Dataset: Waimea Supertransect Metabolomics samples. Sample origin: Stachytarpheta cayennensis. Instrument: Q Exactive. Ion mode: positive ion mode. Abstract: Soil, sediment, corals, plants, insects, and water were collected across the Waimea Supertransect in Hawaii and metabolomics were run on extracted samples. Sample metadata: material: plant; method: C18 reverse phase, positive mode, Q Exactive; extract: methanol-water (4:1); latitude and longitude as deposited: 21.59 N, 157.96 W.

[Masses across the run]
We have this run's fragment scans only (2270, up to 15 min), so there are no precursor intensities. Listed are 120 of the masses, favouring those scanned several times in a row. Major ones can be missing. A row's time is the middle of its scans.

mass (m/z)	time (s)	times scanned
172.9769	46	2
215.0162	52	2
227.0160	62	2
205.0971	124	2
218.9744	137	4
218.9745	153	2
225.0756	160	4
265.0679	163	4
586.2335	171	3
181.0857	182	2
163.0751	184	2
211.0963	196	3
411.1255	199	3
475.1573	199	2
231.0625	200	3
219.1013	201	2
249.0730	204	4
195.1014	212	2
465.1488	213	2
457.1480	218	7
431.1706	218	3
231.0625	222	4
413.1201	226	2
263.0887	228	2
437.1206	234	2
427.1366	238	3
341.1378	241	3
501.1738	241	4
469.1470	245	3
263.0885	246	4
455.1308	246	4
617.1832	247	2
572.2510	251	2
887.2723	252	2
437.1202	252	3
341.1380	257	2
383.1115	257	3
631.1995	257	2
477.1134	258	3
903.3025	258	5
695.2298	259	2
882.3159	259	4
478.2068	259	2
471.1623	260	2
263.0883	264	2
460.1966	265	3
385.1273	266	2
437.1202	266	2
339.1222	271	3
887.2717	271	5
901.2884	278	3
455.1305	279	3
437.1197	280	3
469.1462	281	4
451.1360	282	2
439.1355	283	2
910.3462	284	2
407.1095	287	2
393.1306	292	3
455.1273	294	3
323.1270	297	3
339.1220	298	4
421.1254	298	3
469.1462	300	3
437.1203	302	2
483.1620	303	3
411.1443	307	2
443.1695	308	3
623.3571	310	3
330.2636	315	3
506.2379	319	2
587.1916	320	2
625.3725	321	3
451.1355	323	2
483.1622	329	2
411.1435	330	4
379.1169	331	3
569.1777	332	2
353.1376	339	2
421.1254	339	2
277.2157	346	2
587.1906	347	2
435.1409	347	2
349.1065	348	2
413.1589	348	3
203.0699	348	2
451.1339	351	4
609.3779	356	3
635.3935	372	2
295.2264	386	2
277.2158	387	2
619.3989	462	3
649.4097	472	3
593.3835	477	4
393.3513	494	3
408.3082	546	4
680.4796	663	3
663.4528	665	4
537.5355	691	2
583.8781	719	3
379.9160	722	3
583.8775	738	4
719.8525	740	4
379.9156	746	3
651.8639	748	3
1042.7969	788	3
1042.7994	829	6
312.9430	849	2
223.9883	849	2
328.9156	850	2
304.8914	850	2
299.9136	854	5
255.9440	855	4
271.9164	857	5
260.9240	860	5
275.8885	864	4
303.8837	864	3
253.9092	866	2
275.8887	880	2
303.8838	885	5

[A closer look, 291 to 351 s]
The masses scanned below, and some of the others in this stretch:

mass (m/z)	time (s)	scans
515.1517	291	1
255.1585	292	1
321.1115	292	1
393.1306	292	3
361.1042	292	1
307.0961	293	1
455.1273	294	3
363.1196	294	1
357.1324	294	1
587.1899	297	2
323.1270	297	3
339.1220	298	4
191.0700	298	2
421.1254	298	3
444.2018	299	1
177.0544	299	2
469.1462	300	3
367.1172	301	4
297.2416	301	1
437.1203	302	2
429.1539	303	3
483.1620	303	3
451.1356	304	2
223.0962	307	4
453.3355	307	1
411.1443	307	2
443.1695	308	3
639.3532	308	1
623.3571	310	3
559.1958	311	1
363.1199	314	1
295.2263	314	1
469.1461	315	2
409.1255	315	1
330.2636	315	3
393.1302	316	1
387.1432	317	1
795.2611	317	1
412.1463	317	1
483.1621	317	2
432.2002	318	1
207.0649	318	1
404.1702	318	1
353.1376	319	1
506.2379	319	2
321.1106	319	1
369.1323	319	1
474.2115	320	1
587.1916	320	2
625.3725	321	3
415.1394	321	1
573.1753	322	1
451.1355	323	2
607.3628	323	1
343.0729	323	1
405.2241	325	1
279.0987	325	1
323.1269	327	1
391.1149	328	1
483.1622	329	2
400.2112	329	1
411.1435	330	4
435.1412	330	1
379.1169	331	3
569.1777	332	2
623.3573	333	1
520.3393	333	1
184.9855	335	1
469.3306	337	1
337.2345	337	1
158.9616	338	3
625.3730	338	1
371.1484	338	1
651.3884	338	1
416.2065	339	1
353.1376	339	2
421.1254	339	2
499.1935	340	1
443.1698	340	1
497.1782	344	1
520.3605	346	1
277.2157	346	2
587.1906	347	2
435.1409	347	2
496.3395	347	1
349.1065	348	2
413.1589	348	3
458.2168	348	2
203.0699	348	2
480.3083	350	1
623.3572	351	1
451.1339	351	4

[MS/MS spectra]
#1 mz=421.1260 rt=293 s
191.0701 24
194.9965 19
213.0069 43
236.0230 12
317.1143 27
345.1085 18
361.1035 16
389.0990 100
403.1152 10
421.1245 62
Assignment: Ion C22H22NaO7+, likely [M+Na]+ of C22H22O7; structure open. Confidence 0.82.
Peak assignments:
191.0701 C11H11O3+
317.1143 C19H18NaO3+
389.0990 C21H18NaO6+
403.1152 C22H20NaO6+
421.1245 precursor

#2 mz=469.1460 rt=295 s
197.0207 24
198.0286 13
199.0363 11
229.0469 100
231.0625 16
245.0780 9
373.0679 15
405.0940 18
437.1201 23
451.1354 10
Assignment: Tentative composition C23H26NaO9+. Possibly formed in the source. Confidence 0.70.
Peak assignments:
197.0207 C10H6NaO3+
198.0286 C10H7NaO3+•
199.0363 C10H8NaO3+
229.0469 C11H10NaO4+
231.0625 C11H12NaO4+
245.0780 C12H14NaO4+
437.1201 C22H22NaO8+
451.1354 C23H24NaO8+

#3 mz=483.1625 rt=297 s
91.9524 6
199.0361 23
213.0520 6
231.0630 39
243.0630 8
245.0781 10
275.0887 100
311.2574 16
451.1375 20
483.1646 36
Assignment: Tentative composition C24H28NaO9+. This scan alone may not settle the call. Confidence 0.73.
Peak assignments:
199.0361 C10H8NaO3+
213.0520 C11H10NaO3+
231.0630 C11H12NaO4+
243.0630 C12H12NaO4+
245.0781 C12H14NaO4+
275.0887 C13H16NaO5+
451.1375 C23H24NaO8+
483.1646 precursor

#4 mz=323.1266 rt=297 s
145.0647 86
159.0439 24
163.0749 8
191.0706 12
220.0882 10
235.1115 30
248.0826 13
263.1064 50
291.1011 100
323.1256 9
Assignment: Tentative composition C20H19O4+. Confidence 0.70.
Peak assignments:
145.0647 C10H9O+
159.0439 C10H7O2+
163.0749 C10H11O2+
191.0706 C11H11O3+
220.0882 C16H12O+•
235.1115 C17H15O+
248.0826 C17H12O2+•
263.1064 C18H15O2+
291.1011 C19H15O3+
323.1256 precursor

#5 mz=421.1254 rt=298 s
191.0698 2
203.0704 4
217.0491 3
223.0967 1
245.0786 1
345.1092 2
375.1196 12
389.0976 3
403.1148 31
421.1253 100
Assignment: Ion C22H22NaO7+, likely [M+Na]+ of C22H22O7; structure open. Confidence 0.89.
Peak assignments:
191.0698 C11H11O3+
203.0704 C12H11O3+
217.0491 C12H9O4+
345.1092 C20H18NaO4+
375.1196 C21H20NaO5+
403.1148 C22H20NaO6+
421.1253 precursor

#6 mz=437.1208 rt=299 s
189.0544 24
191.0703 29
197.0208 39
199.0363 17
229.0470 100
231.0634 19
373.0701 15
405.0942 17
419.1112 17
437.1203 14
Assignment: Ion C22H22NaO8+, likely [M+Na]+ of C22H22O8; structure open. Confidence 0.91.
Peak assignments:
189.0544 C11H9O3+
191.0703 C11H11O3+
197.0208 C10H6NaO3+
199.0363 C10H8NaO3+
229.0470 C11H10NaO4+
231.0634 C11H12NaO4+
405.0942 C21H18NaO7+
419.1112 C22H20NaO7+
437.1203 precursor

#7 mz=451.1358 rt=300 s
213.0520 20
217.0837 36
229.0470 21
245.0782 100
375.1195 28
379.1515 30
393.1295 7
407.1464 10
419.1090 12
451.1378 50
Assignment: Ion C23H24NaO8+, likely [M+Na]+ of C23H24O8; structure open. Confidence 0.83.
Peak assignments:
213.0520 C11H10NaO3+
217.0837 C11H14NaO3+
229.0470 C11H10NaO4+
245.0782 C12H14NaO4+
379.1515 C21H24NaO5+
407.1464 C22H24NaO6+
451.1378 precursor

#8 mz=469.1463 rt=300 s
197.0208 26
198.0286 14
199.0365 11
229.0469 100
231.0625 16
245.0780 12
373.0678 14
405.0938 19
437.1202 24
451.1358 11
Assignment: Tentative composition C23H26NaO9+. Possibly formed in the source. Confidence 0.71.
Peak assignments:
197.0208 C10H6NaO3+
198.0286 C10H7NaO3+•
199.0365 C10H8NaO3+
229.0469 C11H10NaO4+
231.0625 C11H12NaO4+
245.0780 C12H14NaO4+
437.1202 C22H22NaO8+
451.1358 C23H24NaO8+

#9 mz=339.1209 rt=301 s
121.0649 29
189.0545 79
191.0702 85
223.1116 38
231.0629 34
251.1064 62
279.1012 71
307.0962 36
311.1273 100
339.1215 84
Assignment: The ion is C20H19O5+. Confidence 0.99.
Peak assignments:
121.0649 C8H9O+
189.0545 C11H9O3+
191.0702 C11H11O3+
223.1116 C16H15O+
251.1064 C17H15O2+
279.1012 C18H15O3+
307.0962 C19H15O4+
311.1273 C19H19O4+
339.1215 precursor

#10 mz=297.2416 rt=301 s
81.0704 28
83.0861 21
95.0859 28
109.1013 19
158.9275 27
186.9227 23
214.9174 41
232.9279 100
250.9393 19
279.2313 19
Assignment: The ion is C18H33O3+. Much of the strong signal is not assigned to this ion.

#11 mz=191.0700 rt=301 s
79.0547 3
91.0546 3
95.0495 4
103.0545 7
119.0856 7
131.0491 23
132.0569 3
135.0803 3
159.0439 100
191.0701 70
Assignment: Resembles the [M+H-H2O]+ spectrum of Sinapyl alcohol (COc1cc(C=CCO)cc(OC)c1O, m/z 193.0859); the precursor differs by -H2. (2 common, 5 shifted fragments) That gives C11H11O3+. The link is tentative.
Peak assignments:
79.0547 C6H7+
91.0546 C7H7+
95.0495 C6H7O+
103.0545 C8H7+
119.0856 C9H11+
131.0491 C9H7O+
135.0803 C9H11O+
159.0439 C10H7O2+
191.0701 precursor

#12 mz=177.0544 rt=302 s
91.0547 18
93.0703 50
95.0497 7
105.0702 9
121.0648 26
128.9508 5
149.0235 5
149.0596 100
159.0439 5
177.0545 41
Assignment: The ion is C10H9O3+. Confidence 1.00. Class: Benzofurans.
Peak assignments:
91.0547 C7H7+
93.0703 C7H9+
95.0497 C6H7O+
105.0702 C8H9+
121.0648 C8H9O+
149.0235 C8H5O3+
149.0596 C9H9O2+
159.0439 C10H7O2+
177.0545 precursor

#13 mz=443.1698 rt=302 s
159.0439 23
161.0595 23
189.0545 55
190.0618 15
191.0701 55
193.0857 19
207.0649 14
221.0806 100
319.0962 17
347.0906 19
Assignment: Tentative composition C24H27O8+. Confidence 0.66.
Peak assignments:
159.0439 C10H7O2+
161.0595 C10H9O2+
189.0545 C11H9O3+
190.0618 C11H10O3+•
191.0701 C11H11O3+
193.0857 C11H13O3+
207.0649 C11H11O4+
221.0806 C12H13O4+

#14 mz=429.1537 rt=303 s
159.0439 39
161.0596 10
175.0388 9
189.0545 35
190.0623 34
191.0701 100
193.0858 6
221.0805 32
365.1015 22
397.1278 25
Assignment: Ion C23H25O8+, likely [M+H]+ of C23H24O8; structure open. Confidence 0.88.
Peak assignments:
159.0439 C10H7O2+
161.0596 C10H9O2+
175.0388 C10H7O3+
189.0545 C11H9O3+
190.0623 C11H10O3+•
191.0701 C11H11O3+
193.0858 C11H13O3+
221.0805 C12H13O4+
365.1015 C21H17O6+
397.1278 C22H21O7+
Chance of each structure for C23H24O8 [M+H]+:
COC(=O)C=Cc1ccc(OCOc2ccc(C=CC(=O)OC)cc2OC)c(OC)c1 (0.18)
COC(=O)C=Cc1cc(OC)c2c(c1)C(C(=O)OC)C(c1ccc(OC)c(OC)c1)O2 (0.07)
not listed (0.75)

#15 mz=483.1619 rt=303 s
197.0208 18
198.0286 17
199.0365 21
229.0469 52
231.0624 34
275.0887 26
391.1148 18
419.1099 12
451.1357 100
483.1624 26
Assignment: Ion C24H28NaO9+, likely [M+Na]+ of C24H28O9; structure open. Confidence 0.73.
Peak assignments:
197.0208 C10H6NaO3+
198.0286 C10H7NaO3+•
199.0365 C10H8NaO3+
229.0469 C11H10NaO4+
231.0624 C11H12NaO4+
275.0887 C13H16NaO5+
391.1148 C21H20NaO6+
451.1357 C23H24NaO8+
483.1624 precursor

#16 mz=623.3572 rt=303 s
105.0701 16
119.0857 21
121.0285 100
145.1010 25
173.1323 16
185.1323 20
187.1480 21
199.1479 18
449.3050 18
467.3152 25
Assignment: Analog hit: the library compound | CC1(C)CCC2(C(=O)O)CCC3(C)C(=CCC4C5(C)CC(O)C(OC(=O)c6cc(O)c(O)c(O)c6)C(C)(C=O)C5CCC43C)C2C1O | [M+H]+ | delta -31.9898 | -O2. 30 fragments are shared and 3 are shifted. Likely C37H50O8, observed as [M+H]+. Treat the relationship as a lead only.
Peak assignments:
105.0701 C8H9+
119.0857 C9H11+
121.0285 C7H5O2+
145.1010 C11H13+
173.1323 C13H17+
185.1323 C14H17+
187.1480 C14H19+
199.1479 C15H19+
449.3050 C30H41O3+
467.3152 C30H43O4+

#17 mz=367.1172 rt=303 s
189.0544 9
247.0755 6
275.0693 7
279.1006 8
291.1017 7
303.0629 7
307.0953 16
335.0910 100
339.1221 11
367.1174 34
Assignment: Tentative composition C21H19O6+. Confidence 0.69.
Peak assignments:
189.0544 C11H9O3+
247.0755 C17H11O2+
291.1017 C19H15O3+
335.0910 C20H15O5+
339.1221 C20H19O5+
367.1174 precursor

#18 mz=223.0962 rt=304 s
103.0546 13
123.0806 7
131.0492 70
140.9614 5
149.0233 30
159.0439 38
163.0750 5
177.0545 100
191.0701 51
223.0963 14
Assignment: Ion C12H15O4+, likely [M+H]+ of C12H14O4; structure open. Confidence 0.90.
Peak assignments:
103.0546 C8H7+
123.0806 C8H11O+
131.0492 C9H7O+
149.0233 C8H5O3+
159.0439 C10H7O2+
163.0750 C10H11O2+
177.0545 C10H9O3+
191.0701 C11H11O3+
223.0963 precursor
Chance of each structure for C12H14O4 [M+H]+:
dimethyl 2-benzylpropanedioate, COC(=O)C(Cc1ccccc1)C(=O)OC (0.06)
dimethyl 3,3a,6,6a-tetrahydropentalene-1,4-dicarboxylate, COC(=O)C1=CCC2C(C(=O)OC)=CCC12 (0.04)
not listed (0.90)

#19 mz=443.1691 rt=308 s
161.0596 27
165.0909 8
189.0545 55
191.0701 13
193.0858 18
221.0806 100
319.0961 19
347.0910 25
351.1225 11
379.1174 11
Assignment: Tentative composition C24H27O8+. Confidence 0.66.
Peak assignments:
161.0596 C10H9O2+
165.0909 C10H13O2+
189.0545 C11H9O3+
191.0701 C11H11O3+
193.0858 C11H13O3+
221.0806 C12H13O4+
347.0910 C21H15O5+
351.1225 C21H19O5+
379.1174 C22H19O6+

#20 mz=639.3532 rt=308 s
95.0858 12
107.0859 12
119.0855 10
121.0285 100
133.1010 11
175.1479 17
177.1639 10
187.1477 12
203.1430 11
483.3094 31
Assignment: Low-mass fragments fit 133.1010 C10H13+, 119.0855 C9H11+, 107.0859 C8H11+, 95.0858 C7H11+. No formula scored well. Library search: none.

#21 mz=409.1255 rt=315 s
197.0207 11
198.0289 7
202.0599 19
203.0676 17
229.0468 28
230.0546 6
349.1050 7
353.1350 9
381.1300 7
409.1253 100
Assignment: Ion C21H22NaO7+, likely [M+Na]+ of C21H22O7; structure open. Confidence 0.82.
Peak assignments:
197.0207 C10H6NaO3+
198.0289 C10H7NaO3+•
202.0599 C10H11NaO3+•
203.0676 C10H12NaO3+
229.0468 C11H10NaO4+
230.0546 C11H11NaO4+•
349.1050 C19H18NaO5+
409.1253 precursor

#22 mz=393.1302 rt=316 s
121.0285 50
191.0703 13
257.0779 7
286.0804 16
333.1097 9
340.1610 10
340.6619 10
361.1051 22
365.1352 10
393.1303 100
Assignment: Tentative composition C21H22NaO6+. Confidence 0.74.
Peak assignments:
121.0285 C7H5O2+
191.0703 C11H11O3+
257.0779 C13H14NaO4+
333.1097 C19H18NaO4+
361.1051 C20H18NaO5+
365.1352 C20H22NaO5+
393.1303 precursor

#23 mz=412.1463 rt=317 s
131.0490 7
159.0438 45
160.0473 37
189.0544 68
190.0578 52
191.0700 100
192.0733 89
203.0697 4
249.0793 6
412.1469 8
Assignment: No formula scored well. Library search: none.

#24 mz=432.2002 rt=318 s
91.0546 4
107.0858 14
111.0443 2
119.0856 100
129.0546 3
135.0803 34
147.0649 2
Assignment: Low-mass fragments fit 135.0803 C9H11O+, 119.0856 C9H11+, 107.0858 C8H11+. Tentative formulas, best first: C23H30NO7+ 0.30. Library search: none.

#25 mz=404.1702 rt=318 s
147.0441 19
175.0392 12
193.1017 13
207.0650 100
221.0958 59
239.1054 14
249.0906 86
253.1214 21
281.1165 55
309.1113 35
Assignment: Comes out with scan 21, and together they fit one molecule, C21H22O7, as [M+Na]+ there and [M+NH4]+ here. The ion is then C21H26NO7+.
Peak assignments:
147.0441 C9H7O2+
175.0392 C10H7O3+
193.1017 C15H13+
207.0650 C11H11O4+
221.0958 C16H13O+

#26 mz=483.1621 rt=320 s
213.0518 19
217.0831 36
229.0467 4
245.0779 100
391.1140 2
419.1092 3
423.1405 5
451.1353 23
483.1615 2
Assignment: Tentative composition C24H28NaO9+. Confidence 0.62.
Peak assignments:
213.0518 C11H10NaO3+
217.0831 C11H14NaO3+
245.0779 C12H14NaO4+
483.1615 precursor
Chance of each structure for C24H28O9 [M+Na]+:
COC(=O)C=CC1=CC2C(=O)C(OC)(OC)C1C(C(=O)OC)C2c1ccc(OC)c(OC)c1 (0.36)
not listed (0.64)

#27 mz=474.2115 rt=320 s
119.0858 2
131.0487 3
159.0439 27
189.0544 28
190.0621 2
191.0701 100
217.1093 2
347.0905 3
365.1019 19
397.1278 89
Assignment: [M+NH4]+ of C25H28O8; a weak lead is CCOC(=O)C=Cc1ccc(OCOc2ccc(C=CC(=O)OCC)cc2OC)c(OC)c1 or something close to it. Confidence 0.51. Class: Cinnamic acids and derivatives.
Peak assignments:
159.0439 C10H7O2+
189.0544 C11H9O3+
191.0701 C11H11O3+
397.1278 C22H21O7+

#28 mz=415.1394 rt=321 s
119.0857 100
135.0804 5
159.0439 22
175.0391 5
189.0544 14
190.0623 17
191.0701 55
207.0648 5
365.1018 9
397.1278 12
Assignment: Tentative formulas, best first: C22H23O8+ 0.86. Assuming C22H23O8+: fragment formulas: 397.1278 C22H21O7+, 365.1018 C21H17O6+, 207.0648 C11H11O4+, 191.0701 C11H11O3+, 189.0544 C11H9O3+, 175.0391 C10H7O3+, 159.0439 C10H7O2+, 135.0804 C9H11O+, 119.0857 C9H11+. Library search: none.

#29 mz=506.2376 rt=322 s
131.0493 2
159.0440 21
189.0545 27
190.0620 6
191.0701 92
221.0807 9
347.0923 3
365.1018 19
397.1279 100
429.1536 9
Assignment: Ion C26H36NO9+, likely [M+NH4]+ of C26H32O9; structure open. Confidence 0.72.
Peak assignments:
159.0440 C10H7O2+
189.0545 C11H9O3+
191.0701 C11H11O3+
221.0807 C12H13O4+
429.1536 C23H25O8+

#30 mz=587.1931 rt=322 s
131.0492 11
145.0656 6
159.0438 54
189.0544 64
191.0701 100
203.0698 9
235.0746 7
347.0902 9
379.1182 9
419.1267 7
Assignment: No formula scored well. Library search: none.

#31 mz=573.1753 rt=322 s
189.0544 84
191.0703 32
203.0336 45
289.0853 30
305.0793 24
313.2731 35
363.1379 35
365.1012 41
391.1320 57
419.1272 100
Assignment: Tentative composition C32H29O10+. Another ion of the same compound would help confirm this. Confidence 0.63.
Peak assignments:
189.0544 C11H9O3+
191.0703 C11H11O3+
203.0336 C11H7O4+
289.0853 C19H13O3+
363.1379 C26H19O2+
419.1272 C28H19O4+

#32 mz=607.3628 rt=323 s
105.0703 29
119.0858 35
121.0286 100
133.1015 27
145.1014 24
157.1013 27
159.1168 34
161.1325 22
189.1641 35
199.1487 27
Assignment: Tentative composition C37H51O7+. Confidence 0.55.
Peak assignments:
105.0703 C8H9+
119.0858 C9H11+
121.0286 C7H5O2+
133.1015 C10H13+
145.1014 C11H13+
157.1013 C12H13+
159.1168 C12H15+
161.1325 C12H17+
189.1641 C14H21+
199.1487 C15H19+

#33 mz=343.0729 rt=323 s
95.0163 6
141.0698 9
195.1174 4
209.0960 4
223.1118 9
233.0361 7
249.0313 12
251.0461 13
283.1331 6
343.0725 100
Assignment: Low-mass fragments fit 141.0698 C11H9+. No formula scored well. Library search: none.

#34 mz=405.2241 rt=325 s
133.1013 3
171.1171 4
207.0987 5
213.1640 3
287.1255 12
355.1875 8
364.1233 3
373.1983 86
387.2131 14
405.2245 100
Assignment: Ion C21H34NaO6+, likely [M+Na]+ of C21H34O6; structure open. Confidence 0.83. Class: Fatty Acyls.
Peak assignments:
171.1171 C13H15+
207.0987 C10H16NaO3+
287.1255 C15H20NaO4+
373.1983 C20H30NaO5+
405.2245 precursor

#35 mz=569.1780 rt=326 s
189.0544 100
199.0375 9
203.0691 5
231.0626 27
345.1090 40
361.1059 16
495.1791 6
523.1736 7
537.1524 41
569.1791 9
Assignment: Mass differences fit CH4O to 537.1524. Tentative formulas, best first: C31H30NaO9+ 0.48. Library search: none.

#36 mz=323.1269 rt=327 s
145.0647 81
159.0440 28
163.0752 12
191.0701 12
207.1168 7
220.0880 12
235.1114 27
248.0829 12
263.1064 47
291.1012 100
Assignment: Tentative composition C20H19O4+. Confidence 0.70.
Peak assignments:
145.0647 C10H9O+
159.0440 C10H7O2+
163.0752 C10H11O2+
191.0701 C11H11O3+
207.1168 C16H15+
220.0880 C16H12O+•
235.1114 C17H15O+
248.0829 C17H12O2+•
263.1064 C18H15O2+
291.1012 C19H15O3+

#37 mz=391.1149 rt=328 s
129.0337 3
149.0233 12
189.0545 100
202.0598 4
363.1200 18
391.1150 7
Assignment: Tentative composition C21H20NaO6+. Another ion of the same compound would help confirm this. Confidence 0.87.
Peak assignments:
149.0233 C8H5O3+
189.0545 C11H9O3+
363.1200 C20H20NaO5+
391.1150 precursor

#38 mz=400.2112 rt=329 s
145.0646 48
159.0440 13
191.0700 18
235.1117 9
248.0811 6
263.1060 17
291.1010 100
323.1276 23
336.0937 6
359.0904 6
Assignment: Tentative composition C23H30NO5+. Much of the strong signal is not assigned to this ion.

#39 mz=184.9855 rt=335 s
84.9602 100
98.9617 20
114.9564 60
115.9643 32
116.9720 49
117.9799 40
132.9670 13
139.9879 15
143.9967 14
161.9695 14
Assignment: Likely inorganic or metal-containing ion. Confidence 0.80.

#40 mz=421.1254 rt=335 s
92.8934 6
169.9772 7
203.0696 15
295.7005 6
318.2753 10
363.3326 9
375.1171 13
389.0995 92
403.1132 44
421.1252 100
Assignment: Tentative composition C22H22NaO7+. This scan alone may not settle the call. Confidence 0.82.
Peak assignments:
203.0696 C12H11O3+
389.0995 C21H18NaO6+
421.1252 precursor

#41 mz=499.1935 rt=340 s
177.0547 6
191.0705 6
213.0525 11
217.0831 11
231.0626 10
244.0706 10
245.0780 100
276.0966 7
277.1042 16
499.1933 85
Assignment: Tentative composition C25H32NaO9+. Confidence 0.83.
Peak assignments:
177.0547 C10H9O3+
191.0705 C11H11O3+
213.0525 C11H10NaO3+
217.0831 C11H14NaO3+
231.0626 C11H12NaO4+
245.0780 C12H14NaO4+
277.1042 C13H18NaO5+
499.1933 precursor

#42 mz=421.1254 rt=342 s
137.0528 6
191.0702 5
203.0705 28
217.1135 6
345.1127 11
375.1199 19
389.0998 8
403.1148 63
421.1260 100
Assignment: Ion C22H22NaO7+, likely [M+Na]+ of C22H22O7; structure open. Confidence 0.89.
Peak assignments:
191.0702 C11H11O3+
203.0705 C12H11O3+
345.1127 C22H17O4+
375.1199 C21H20NaO5+
389.0998 C21H18NaO6+
403.1148 C22H20NaO6+
421.1260 precursor

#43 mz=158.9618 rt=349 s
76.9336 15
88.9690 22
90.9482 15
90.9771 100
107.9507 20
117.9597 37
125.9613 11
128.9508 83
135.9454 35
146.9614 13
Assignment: Likely salt cluster ion. Confidence 0.80.

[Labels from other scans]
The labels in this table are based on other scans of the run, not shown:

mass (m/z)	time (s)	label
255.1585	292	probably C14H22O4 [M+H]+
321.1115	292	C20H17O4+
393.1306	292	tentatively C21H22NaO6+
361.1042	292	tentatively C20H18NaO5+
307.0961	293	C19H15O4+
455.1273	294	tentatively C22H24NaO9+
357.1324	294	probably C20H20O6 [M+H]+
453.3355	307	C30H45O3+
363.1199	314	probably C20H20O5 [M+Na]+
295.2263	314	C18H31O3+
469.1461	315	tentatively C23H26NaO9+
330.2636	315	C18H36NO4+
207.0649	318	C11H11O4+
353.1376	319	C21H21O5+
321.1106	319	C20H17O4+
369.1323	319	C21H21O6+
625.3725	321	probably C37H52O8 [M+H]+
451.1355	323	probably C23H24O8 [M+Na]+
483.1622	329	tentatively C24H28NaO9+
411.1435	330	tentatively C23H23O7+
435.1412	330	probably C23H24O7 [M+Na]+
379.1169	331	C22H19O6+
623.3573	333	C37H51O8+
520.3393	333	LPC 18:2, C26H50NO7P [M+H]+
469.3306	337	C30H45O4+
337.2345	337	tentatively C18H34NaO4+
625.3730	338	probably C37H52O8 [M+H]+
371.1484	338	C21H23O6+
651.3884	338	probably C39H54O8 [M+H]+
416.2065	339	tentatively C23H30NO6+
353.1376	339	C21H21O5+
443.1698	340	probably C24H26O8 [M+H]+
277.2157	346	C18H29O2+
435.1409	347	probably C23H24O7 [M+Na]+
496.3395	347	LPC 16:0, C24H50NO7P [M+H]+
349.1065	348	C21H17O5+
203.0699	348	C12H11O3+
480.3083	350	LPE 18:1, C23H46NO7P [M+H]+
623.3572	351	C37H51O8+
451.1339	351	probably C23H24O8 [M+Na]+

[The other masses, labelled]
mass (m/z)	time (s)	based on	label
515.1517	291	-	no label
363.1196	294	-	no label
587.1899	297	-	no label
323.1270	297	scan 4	tentatively C20H19O4+
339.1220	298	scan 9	C20H19O5+
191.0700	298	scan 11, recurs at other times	C11H11O3+ (perhaps background, or a peak's tail)
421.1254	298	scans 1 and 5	probably C22H22O7 [M+Na]+
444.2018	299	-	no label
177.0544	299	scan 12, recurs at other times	C10H9O3+ (perhaps background, or a peak's tail)
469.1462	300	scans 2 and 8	tentatively C23H26NaO9+
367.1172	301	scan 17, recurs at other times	tentatively C21H19O6+ (perhaps background, or a peak's tail)
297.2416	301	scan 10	probably C18H33O3+ (the spectrum may be mixed)
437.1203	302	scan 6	probably C22H22O8 [M+Na]+
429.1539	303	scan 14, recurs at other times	probably C23H24O8 [M+H]+ (perhaps background, or a peak's tail)
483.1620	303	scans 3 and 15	probably C24H28O9 [M+Na]+
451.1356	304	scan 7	probably C23H24O8 [M+Na]+
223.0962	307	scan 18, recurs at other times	probably C12H14O4 [M+H]+ (perhaps background, or a peak's tail)
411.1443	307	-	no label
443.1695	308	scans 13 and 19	tentatively C24H27O8+
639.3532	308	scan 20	no label
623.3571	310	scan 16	probably C37H50O8 [M+H]+
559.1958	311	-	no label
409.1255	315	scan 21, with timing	probably [M+Na]+ of the molecule that gives 404.1702 (C21H22O7)
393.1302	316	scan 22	tentatively C21H22NaO6+
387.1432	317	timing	probably [M+H]+ of the molecule that gives 404.1702 (C21H22O7)
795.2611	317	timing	probably [2M+Na]+ of the molecule that gives 404.1702 (C21H22O7)
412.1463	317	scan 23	no label
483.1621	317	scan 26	tentatively C24H28NaO9+
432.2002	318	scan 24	no label
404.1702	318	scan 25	probably C21H22O7 [M+NH4]+
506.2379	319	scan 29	probably C26H32O9 [M+NH4]+
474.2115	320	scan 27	tentatively CCOC(=O)C=Cc1ccc(OCOc2ccc(C=CC(=O)OCC)cc2OC)c(OC)c1 or an isomer, C25H28O8 [M+NH4]+
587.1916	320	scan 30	no label
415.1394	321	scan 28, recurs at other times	no label (perhaps background, or a peak's tail)
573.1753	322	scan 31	tentatively C32H29O10+
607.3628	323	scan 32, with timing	probably [M+H-H2O]+ of the molecule that gives 625.3725 (C37H52O8)
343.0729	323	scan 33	no label
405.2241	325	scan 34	probably C21H34O6 [M+Na]+
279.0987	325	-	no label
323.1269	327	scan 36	tentatively C20H19O4+
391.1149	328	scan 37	tentatively C21H20NaO6+
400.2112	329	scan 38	tentatively C23H30NO5+ (the spectrum may be mixed)
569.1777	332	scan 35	no label
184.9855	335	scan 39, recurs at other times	probably an inorganic or metal-containing ion (perhaps background, or a peak's tail)
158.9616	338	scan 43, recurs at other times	probably a salt cluster ion (perhaps background, or a peak's tail)
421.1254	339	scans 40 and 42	probably C22H22O7 [M+Na]+
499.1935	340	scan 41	tentatively C25H32NaO9+
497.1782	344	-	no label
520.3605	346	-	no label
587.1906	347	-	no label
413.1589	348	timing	probably [M+H]+ of the molecule that gives 435.1409 (C23H24O7)
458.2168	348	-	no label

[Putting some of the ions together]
- At 318 s, 4 masses probably come from one molecule, C21H22O7: 404.1702 [M+NH4]+, 387.1432 [M+H]+, 409.1255 [M+Na]+ and 795.2611 [2M+Na]+.
- At 321 s, 2 masses probably come from one molecule, C37H52O8: 625.3725 [M+H]+ and 607.3628 [M+H-H2O]+.
- At 347 s, 2 masses probably come from one molecule, C23H24O7: 435.1409 [M+Na]+ and 413.1589 [M+H]+.